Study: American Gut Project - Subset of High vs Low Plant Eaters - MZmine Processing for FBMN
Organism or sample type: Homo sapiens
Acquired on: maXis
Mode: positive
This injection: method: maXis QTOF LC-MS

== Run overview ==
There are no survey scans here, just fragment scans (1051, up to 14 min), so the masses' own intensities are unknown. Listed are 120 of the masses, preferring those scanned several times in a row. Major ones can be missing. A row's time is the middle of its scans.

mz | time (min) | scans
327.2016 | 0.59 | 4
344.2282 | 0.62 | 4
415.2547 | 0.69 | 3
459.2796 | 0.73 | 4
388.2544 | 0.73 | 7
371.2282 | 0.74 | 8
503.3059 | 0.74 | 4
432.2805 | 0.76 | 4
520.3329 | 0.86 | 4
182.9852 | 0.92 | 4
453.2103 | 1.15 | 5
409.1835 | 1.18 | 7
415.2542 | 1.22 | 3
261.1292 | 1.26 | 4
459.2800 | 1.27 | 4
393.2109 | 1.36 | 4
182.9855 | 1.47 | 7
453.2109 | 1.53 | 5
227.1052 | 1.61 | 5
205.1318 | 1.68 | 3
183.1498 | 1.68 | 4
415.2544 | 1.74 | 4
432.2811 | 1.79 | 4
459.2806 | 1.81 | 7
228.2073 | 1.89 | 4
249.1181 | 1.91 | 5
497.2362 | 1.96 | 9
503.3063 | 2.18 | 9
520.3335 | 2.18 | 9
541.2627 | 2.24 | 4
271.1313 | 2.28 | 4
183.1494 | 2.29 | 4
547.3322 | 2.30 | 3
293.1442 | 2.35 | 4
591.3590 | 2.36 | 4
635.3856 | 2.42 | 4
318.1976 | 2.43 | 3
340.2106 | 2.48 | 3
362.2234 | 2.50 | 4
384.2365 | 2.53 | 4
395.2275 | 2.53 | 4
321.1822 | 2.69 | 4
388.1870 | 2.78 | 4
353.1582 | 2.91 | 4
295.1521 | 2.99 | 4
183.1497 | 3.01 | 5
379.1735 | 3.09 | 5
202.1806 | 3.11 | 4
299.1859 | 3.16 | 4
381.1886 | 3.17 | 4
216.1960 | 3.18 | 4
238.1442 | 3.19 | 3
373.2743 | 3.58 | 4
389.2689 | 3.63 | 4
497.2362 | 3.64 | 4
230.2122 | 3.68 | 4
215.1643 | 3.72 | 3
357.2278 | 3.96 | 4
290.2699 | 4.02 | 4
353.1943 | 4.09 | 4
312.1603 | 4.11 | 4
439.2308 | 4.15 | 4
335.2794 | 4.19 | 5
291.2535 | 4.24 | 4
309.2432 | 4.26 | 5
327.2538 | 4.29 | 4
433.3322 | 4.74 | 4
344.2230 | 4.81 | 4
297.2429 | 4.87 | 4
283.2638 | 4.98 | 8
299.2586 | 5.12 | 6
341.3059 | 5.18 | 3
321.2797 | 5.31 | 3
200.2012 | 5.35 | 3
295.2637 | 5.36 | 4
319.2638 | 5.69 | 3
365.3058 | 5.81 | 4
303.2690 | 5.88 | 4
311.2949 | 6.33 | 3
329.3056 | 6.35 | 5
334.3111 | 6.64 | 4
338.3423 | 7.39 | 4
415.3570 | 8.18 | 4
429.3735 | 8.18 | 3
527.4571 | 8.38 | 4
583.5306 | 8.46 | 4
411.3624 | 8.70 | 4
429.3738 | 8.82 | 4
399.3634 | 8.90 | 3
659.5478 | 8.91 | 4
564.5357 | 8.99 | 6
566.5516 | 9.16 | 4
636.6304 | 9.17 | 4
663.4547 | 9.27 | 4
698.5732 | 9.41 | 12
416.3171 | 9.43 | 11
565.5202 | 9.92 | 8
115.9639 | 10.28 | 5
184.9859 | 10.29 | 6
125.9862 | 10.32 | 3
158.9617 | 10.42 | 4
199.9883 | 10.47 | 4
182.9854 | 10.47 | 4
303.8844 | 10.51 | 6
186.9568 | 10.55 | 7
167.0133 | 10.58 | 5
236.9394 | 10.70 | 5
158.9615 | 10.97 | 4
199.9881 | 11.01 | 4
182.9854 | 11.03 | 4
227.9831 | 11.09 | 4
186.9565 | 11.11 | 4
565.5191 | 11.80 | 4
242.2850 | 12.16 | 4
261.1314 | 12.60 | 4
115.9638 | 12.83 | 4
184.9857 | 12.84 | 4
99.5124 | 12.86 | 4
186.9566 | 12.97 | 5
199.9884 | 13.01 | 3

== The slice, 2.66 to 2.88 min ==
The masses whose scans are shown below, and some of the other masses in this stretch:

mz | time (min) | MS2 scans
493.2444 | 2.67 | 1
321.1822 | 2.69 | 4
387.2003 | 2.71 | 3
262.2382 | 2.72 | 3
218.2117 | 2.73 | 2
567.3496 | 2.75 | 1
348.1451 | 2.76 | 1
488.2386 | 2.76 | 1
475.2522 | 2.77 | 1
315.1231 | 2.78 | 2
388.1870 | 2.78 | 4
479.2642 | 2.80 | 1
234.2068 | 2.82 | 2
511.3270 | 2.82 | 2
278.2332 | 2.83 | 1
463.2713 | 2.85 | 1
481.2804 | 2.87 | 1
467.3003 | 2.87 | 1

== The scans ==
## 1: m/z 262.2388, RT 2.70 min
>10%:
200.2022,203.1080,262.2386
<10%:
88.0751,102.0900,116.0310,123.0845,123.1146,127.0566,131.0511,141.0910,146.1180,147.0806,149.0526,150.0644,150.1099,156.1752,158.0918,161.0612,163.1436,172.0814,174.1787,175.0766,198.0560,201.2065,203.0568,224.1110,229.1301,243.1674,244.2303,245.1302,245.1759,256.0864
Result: Ion formula probably C14H32NO3+.

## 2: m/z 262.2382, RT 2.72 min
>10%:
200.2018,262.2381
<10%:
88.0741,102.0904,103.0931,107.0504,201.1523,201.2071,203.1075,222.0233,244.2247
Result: Tentatively 2-[2-(2-hydroxyethoxy)ethyl-octylamino]ethanol, CCCCCCCCN(CCO)CCOCCO (C14H31NO3, [M+H]+). Class: Organonitrogen compounds. A better scan would help confirm this.
Possible structures for C14H31NO3 [M+H]+ (probability):
  2-[2-(2-hydroxyethoxy)ethyl-octylamino]ethanol, CCCCCCCCN(CCO)CCOCCO (0.70)
  something else (0.30)
Annotated peaks:
  102.0904 C5H12NO+
  200.2018 C12H26NO+
  262.2381 C14H32NO3+ (precursor)

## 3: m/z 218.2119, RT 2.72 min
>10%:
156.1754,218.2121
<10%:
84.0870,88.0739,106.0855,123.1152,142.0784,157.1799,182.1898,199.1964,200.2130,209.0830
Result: Ion formula probably C12H28NO2+.

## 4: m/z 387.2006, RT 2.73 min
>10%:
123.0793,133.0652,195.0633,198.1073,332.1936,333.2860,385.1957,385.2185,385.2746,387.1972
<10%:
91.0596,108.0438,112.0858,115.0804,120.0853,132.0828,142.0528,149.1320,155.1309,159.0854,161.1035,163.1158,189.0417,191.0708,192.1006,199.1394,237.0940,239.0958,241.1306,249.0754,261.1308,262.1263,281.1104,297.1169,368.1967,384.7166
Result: Ion formula probably C17H32NaO8+. Another ion of the same compound would help confirm this.

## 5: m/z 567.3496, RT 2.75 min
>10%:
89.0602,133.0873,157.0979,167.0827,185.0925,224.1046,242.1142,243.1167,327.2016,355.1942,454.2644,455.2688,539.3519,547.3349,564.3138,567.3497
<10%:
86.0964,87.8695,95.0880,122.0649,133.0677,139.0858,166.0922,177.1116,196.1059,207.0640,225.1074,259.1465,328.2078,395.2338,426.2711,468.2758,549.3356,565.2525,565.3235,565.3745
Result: C27H47N6O7+; most likely C27H46N6O7 as [M+H]+. No structure assigned. Class: Carboxylic acids and derivatives.
Possible structures for C27H46N6O7 [M+H]+ (probability):
  Cyclo(glycylleucylvalylleucylprolylseryl), CC(C)CC1N=C(O)C(C(C)C)N=C(O)C(CC(C)C)N=C(O)CN=C(O)C(CO)N=C(O)C2CCCN2C1=O (0.39)
  something else (0.61)
Annotated peaks:
  86.0964 C5H12N+
  139.0858 C7H11N2O+
  157.0979 C7H13N2O2+
  185.0925 C8H13N2O3+
  242.1142 C10H16N3O4+
  259.1465 C20H19+
  327.2016 C15H27N4O4+
  355.1942 C11H27N6O7+
  395.2338 C24H31N2O3+
  426.2711 C20H36N5O5+
  454.2644 C21H36N5O6+
  468.2758 C26H36N4O4+•
  539.3519 C26H47N6O6+
  549.3356 C27H45N6O6+
  567.3497 C27H47N6O7+ (precursor)

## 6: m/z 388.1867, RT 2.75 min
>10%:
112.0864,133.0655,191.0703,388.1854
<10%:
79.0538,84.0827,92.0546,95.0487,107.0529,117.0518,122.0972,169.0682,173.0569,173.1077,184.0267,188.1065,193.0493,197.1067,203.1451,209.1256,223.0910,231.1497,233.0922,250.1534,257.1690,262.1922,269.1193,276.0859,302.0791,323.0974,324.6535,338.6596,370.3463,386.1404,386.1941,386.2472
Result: Ion formula probably C20H26N3O5+.
Annotated peaks:
  79.0538 C6H7+
  95.0487 C6H7O+
  112.0864 C5H10N3+
  122.0972 C8H12N+
  133.0655 C9H9O+
  173.1077 C11H13N2+
  188.1065 C12H14NO+
  191.0703 C11H11O3+
  193.0493 C10H9O4+
  197.1067 C13H13N2+
  231.1497 C14H19N2O+
  233.0922 C12H13N2O3+
  250.1534 C13H20N3O2+
  276.0859 C14H14NO5+
  302.0791 C14H12N3O5+
  388.1854 C20H26N3O5+ (precursor)

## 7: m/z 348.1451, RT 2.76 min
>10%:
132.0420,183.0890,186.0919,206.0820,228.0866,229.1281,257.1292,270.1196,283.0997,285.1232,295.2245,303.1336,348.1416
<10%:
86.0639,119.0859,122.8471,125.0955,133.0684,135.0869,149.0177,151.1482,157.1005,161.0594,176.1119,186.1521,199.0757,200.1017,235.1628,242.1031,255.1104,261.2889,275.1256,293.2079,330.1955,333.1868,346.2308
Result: Losses from the precursor: C6H10O5 to 186.0919. Low-mass fragments fit 157.1005 C12H13+, 151.1482 C11H19+, 119.0859 C9H11+. Formula: undetermined. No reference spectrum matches.

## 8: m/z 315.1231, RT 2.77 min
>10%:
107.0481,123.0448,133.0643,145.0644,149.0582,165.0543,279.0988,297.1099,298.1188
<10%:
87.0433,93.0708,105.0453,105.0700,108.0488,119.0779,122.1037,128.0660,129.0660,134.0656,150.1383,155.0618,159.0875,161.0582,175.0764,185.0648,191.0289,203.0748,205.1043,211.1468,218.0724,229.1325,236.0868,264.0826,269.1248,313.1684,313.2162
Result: C18H19O5+; most likely C18H18O5 as [M+H]+. No structure assigned. A better scan would help confirm this.
Possible structures for C18H18O5 [M+H]+ (probability):
  6-Hydroxyenterolactone, O=C1OCC(Cc2cccc(O)c2)C1Cc1cc(O)ccc1O (0.13)
  5-Hydroxyenterolactone, O=C1OCC(Cc2cccc(O)c2)C1Cc1cc(O)cc(O)c1 (0.13)
  4-Hydroxyenterolactone, O=C1OCC(Cc2cccc(O)c2)C1Cc1ccc(O)c(O)c1 (0.07)
  2'-Hydroxyenterolactone, O=C1OCC(Cc2cccc(O)c2O)C1Cc1cccc(O)c1 (0.05)
  4'-Hydroxyenterolactone, O=C1OCC(Cc2ccc(O)c(O)c2)C1Cc1cccc(O)c1 (0.04)
  something else (0.58)
Annotated peaks:
  93.0708 C7H9+
  105.0700 C8H9+
  107.0481 C7H7O+
  123.0448 C7H7O2+
  133.0643 C9H9O+
  145.0644 C10H9O+
  165.0543 C9H9O3+
  175.0764 C11H11O2+
  298.1188 C18H18O4+•

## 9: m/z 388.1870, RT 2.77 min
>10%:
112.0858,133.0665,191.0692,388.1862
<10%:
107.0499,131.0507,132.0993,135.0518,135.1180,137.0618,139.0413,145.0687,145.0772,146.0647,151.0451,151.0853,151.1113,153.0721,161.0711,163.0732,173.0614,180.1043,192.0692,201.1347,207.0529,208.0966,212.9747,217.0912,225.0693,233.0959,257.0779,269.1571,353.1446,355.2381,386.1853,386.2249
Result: C20H26N3O5+; most likely C20H25N3O5 as [M+H]+. No structure assigned. A better scan would help confirm this.
Annotated peaks:
  107.0499 C7H7O+
  112.0858 C5H10N3+
  151.1113 C10H15O+
  161.0711 C9H9N2O+
  191.0692 C11H11O3+
  208.0966 C11H14NO3+
  233.0959 C17H13O+
  388.1862 C20H26N3O5+ (precursor)

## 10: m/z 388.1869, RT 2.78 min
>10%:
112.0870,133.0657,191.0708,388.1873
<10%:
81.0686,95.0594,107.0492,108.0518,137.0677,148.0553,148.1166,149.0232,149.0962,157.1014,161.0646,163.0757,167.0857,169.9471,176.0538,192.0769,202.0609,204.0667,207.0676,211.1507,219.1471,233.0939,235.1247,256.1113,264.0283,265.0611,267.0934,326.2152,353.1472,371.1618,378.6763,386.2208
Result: C20H26N3O5+; most likely C20H25N3O5 as [M+H]+. No structure assigned.
Annotated peaks:
  95.0594 C5H7N2+
  107.0492 C7H7O+
  112.0870 C5H10N3+
  133.0657 C9H9O+
  149.0232 C8H5O3+
  149.0962 C10H13O+
  157.1014 C12H13+
  163.0757 C10H11O2+
  167.0857 C13H11+
  191.0708 C11H11O3+
  202.0609 C10H8N3O2+
  204.0667 C11H10NO3+
  256.1113 C19H14N+
  353.1472 C20H21N2O4+
  371.1618 C20H23N2O5+
  388.1873 C20H26N3O5+ (precursor)

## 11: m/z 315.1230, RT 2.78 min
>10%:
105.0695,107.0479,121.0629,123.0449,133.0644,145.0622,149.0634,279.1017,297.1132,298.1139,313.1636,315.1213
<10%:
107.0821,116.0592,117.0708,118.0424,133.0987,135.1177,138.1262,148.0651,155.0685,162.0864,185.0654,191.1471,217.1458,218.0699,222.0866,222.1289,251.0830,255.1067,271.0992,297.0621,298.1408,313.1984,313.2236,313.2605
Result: C18H19O5+; most likely C18H18O5 as [M+H]+. No structure assigned. Class: Furanoid lignans.
Possible structures for C18H18O5 [M+H]+ (probability):
  6-Hydroxyenterolactone, O=C1OCC(Cc2cccc(O)c2)C1Cc1cc(O)ccc1O (0.14)
  5-Hydroxyenterolactone, O=C1OCC(Cc2cccc(O)c2)C1Cc1cc(O)cc(O)c1 (0.14)
  4-Hydroxyenterolactone, O=C1OCC(Cc2cccc(O)c2)C1Cc1ccc(O)c(O)c1 (0.08)
  2'-Hydroxyenterolactone, O=C1OCC(Cc2cccc(O)c2O)C1Cc1cccc(O)c1 (0.06)
  4'-Hydroxyenterolactone, O=C1OCC(Cc2ccc(O)c(O)c2)C1Cc1cccc(O)c1 (0.05)
  something else (0.53)
Annotated peaks:
  105.0695 C8H9+
  117.0708 C9H9+
  123.0449 C7H7O2+
  133.0644 C9H9O+
  135.1177 C10H15+
  279.1017 C18H15O3+
  297.1132 C18H17O4+
  315.1213 C18H19O5+ (precursor)

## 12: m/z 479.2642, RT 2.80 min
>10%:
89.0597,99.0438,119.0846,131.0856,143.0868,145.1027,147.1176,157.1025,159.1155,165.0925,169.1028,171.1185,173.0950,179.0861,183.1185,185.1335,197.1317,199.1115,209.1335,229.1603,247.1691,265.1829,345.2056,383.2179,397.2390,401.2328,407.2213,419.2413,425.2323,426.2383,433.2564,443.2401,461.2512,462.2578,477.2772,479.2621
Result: The ion is C26H39O8+.
Possible structures for C26H38O8 [M+H]+ (probability):
  C=C1CC2C(C)(CCC(=O)O)C(C(C)(C)O)CCC2(C)C2C(=O)OC(C)(C(=O)OC)C(=O)C12C (0.18)
  something else (0.82)
Annotated peaks:
  89.0597 C4H9O2+
  99.0438 C5H7O2+
  119.0846 C9H11+
  131.0856 C10H11+
  147.1176 C11H15+
  173.0950 C12H13O+
  179.0861 C14H11+
  185.1335 C14H17+
  197.1317 C15H17+
  199.1115 C14H15O+
  209.1335 C16H17+
  247.1691 C16H23O2+
  345.2056 C21H29O4+
  397.2390 C25H33O4+
  401.2328 C24H33O5+
  407.2213 C26H31O4+
  419.2413 C24H35O6+
  425.2323 C26H33O5+
  433.2564 C25H37O6+
  443.2401 C26H35O6+
  461.2512 C26H37O7+
  479.2621 C26H39O8+ (precursor)

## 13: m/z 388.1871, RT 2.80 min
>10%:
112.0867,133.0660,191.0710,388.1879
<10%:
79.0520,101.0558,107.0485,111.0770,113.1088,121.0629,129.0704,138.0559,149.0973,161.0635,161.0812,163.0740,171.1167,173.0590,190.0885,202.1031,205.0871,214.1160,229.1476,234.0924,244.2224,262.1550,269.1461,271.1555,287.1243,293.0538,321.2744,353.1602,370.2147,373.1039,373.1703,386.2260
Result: Ion formula probably C20H26N3O5+.

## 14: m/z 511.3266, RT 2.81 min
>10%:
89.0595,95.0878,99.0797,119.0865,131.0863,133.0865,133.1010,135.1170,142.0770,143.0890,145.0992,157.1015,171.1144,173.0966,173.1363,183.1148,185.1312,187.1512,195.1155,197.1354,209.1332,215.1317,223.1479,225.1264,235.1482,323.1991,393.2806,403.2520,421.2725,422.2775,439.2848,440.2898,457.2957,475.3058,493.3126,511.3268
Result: C28H47O8+; most likely C28H46O8 as [M+H]+. No structure assigned. Class: Steroids and steroid derivatives.
Annotated peaks:
  99.0797 C6H11O+
  119.0865 C9H11+
  131.0863 C10H11+
  133.1010 C10H13+
  135.1170 C10H15+
  142.0770 C11H10+•
  157.1015 C12H13+
  173.0966 C12H13O+
  185.1312 C14H17+
  195.1155 C15H15+
  209.1332 C16H17+
  223.1479 C17H19+
  225.1264 C16H17O+
  235.1482 C18H19+
  393.2806 C27H37O2+
  421.2725 C28H37O3+
  439.2848 C28H39O4+
  457.2957 C28H41O5+
  475.3058 C28H43O6+
  493.3126 C28H45O7+
  511.3268 C28H47O8+ (precursor)

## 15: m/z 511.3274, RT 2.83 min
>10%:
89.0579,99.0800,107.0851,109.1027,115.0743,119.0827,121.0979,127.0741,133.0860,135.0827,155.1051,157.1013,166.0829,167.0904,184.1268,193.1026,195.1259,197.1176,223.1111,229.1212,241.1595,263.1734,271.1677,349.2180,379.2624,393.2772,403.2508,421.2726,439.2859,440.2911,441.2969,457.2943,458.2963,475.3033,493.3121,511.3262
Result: Ion formula probably C28H47O8+. Class: Steroids and steroid derivatives.
Annotated peaks:
  99.0800 C6H11O+
  107.0851 C8H11+
  115.0743 C6H11O2+
  157.1013 C12H13+
  167.0904 C6H15O5+
  197.1176 C11H17O3+
  223.1111 C16H15O+
  229.1212 C15H17O2+
  241.1595 C17H21O+
  271.1677 C18H23O2+
  379.2624 C26H35O2+
  393.2772 C27H37O2+
  421.2726 C28H37O3+
  439.2859 C28H39O4+
  457.2943 C28H41O5+
  475.3033 C28H43O6+
  511.3262 C28H47O8+ (precursor)

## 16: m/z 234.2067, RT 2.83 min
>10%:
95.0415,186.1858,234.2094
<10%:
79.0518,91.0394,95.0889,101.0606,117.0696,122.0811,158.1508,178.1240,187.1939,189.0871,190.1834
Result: Low-mass fragments fit 122.0811 C4H12NO3+, 91.0394 C3H7O3+. Formula candidates: C12H28NO3+ 0.45. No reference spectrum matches.

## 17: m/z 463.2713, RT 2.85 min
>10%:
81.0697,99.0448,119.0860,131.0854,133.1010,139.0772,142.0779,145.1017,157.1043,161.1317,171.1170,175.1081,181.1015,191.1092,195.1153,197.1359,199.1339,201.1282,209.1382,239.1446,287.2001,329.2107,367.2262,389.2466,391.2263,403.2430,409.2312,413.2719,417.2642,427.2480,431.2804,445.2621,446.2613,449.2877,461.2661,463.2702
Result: Ion formula probably C26H39O7+.
Annotated peaks:
  81.0697 C6H9+
  99.0448 C5H7O2+
  119.0860 C9H11+
  131.0854 C10H11+
  133.1010 C10H13+
  142.0779 C11H10+•
  145.1017 C11H13+
  161.1317 C12H17+
  171.1170 C13H15+
  181.1015 C14H13+
  199.1339 C11H19O3+
  201.1282 C14H17O+
  209.1382 C9H21O5+
  287.2001 C19H27O2+
  329.2107 C21H29O3+
  367.2262 C24H31O3+
  391.2263 C26H31O3+
  417.2642 C25H37O5+
  427.2480 C26H35O5+

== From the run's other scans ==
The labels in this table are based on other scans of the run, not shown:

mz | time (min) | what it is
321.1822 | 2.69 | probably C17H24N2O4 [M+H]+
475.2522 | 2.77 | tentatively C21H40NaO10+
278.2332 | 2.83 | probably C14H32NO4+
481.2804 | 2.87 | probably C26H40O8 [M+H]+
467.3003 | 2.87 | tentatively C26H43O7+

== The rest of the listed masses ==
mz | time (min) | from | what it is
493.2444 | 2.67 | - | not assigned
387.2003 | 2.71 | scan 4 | tentatively C17H32NaO8+
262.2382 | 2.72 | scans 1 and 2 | tentatively 2-[2-(2-hydroxyethoxy)ethyl-octylamino]ethanol, C14H31NO3 [M+H]+, usually a lab contaminant
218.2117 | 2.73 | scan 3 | tentatively C12H28NO2+
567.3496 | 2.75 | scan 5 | probably C27H46N6O7 [M+H]+
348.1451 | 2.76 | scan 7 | not assigned
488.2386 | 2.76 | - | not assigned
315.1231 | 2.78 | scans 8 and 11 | probably C18H18O5 [M+H]+
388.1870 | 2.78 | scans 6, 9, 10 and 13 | probably C20H25N3O5 [M+H]+
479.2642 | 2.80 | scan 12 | C26H39O8+
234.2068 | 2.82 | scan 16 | not assigned
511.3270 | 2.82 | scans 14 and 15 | probably C28H46O8 [M+H]+
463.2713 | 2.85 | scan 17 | tentatively C26H39O7+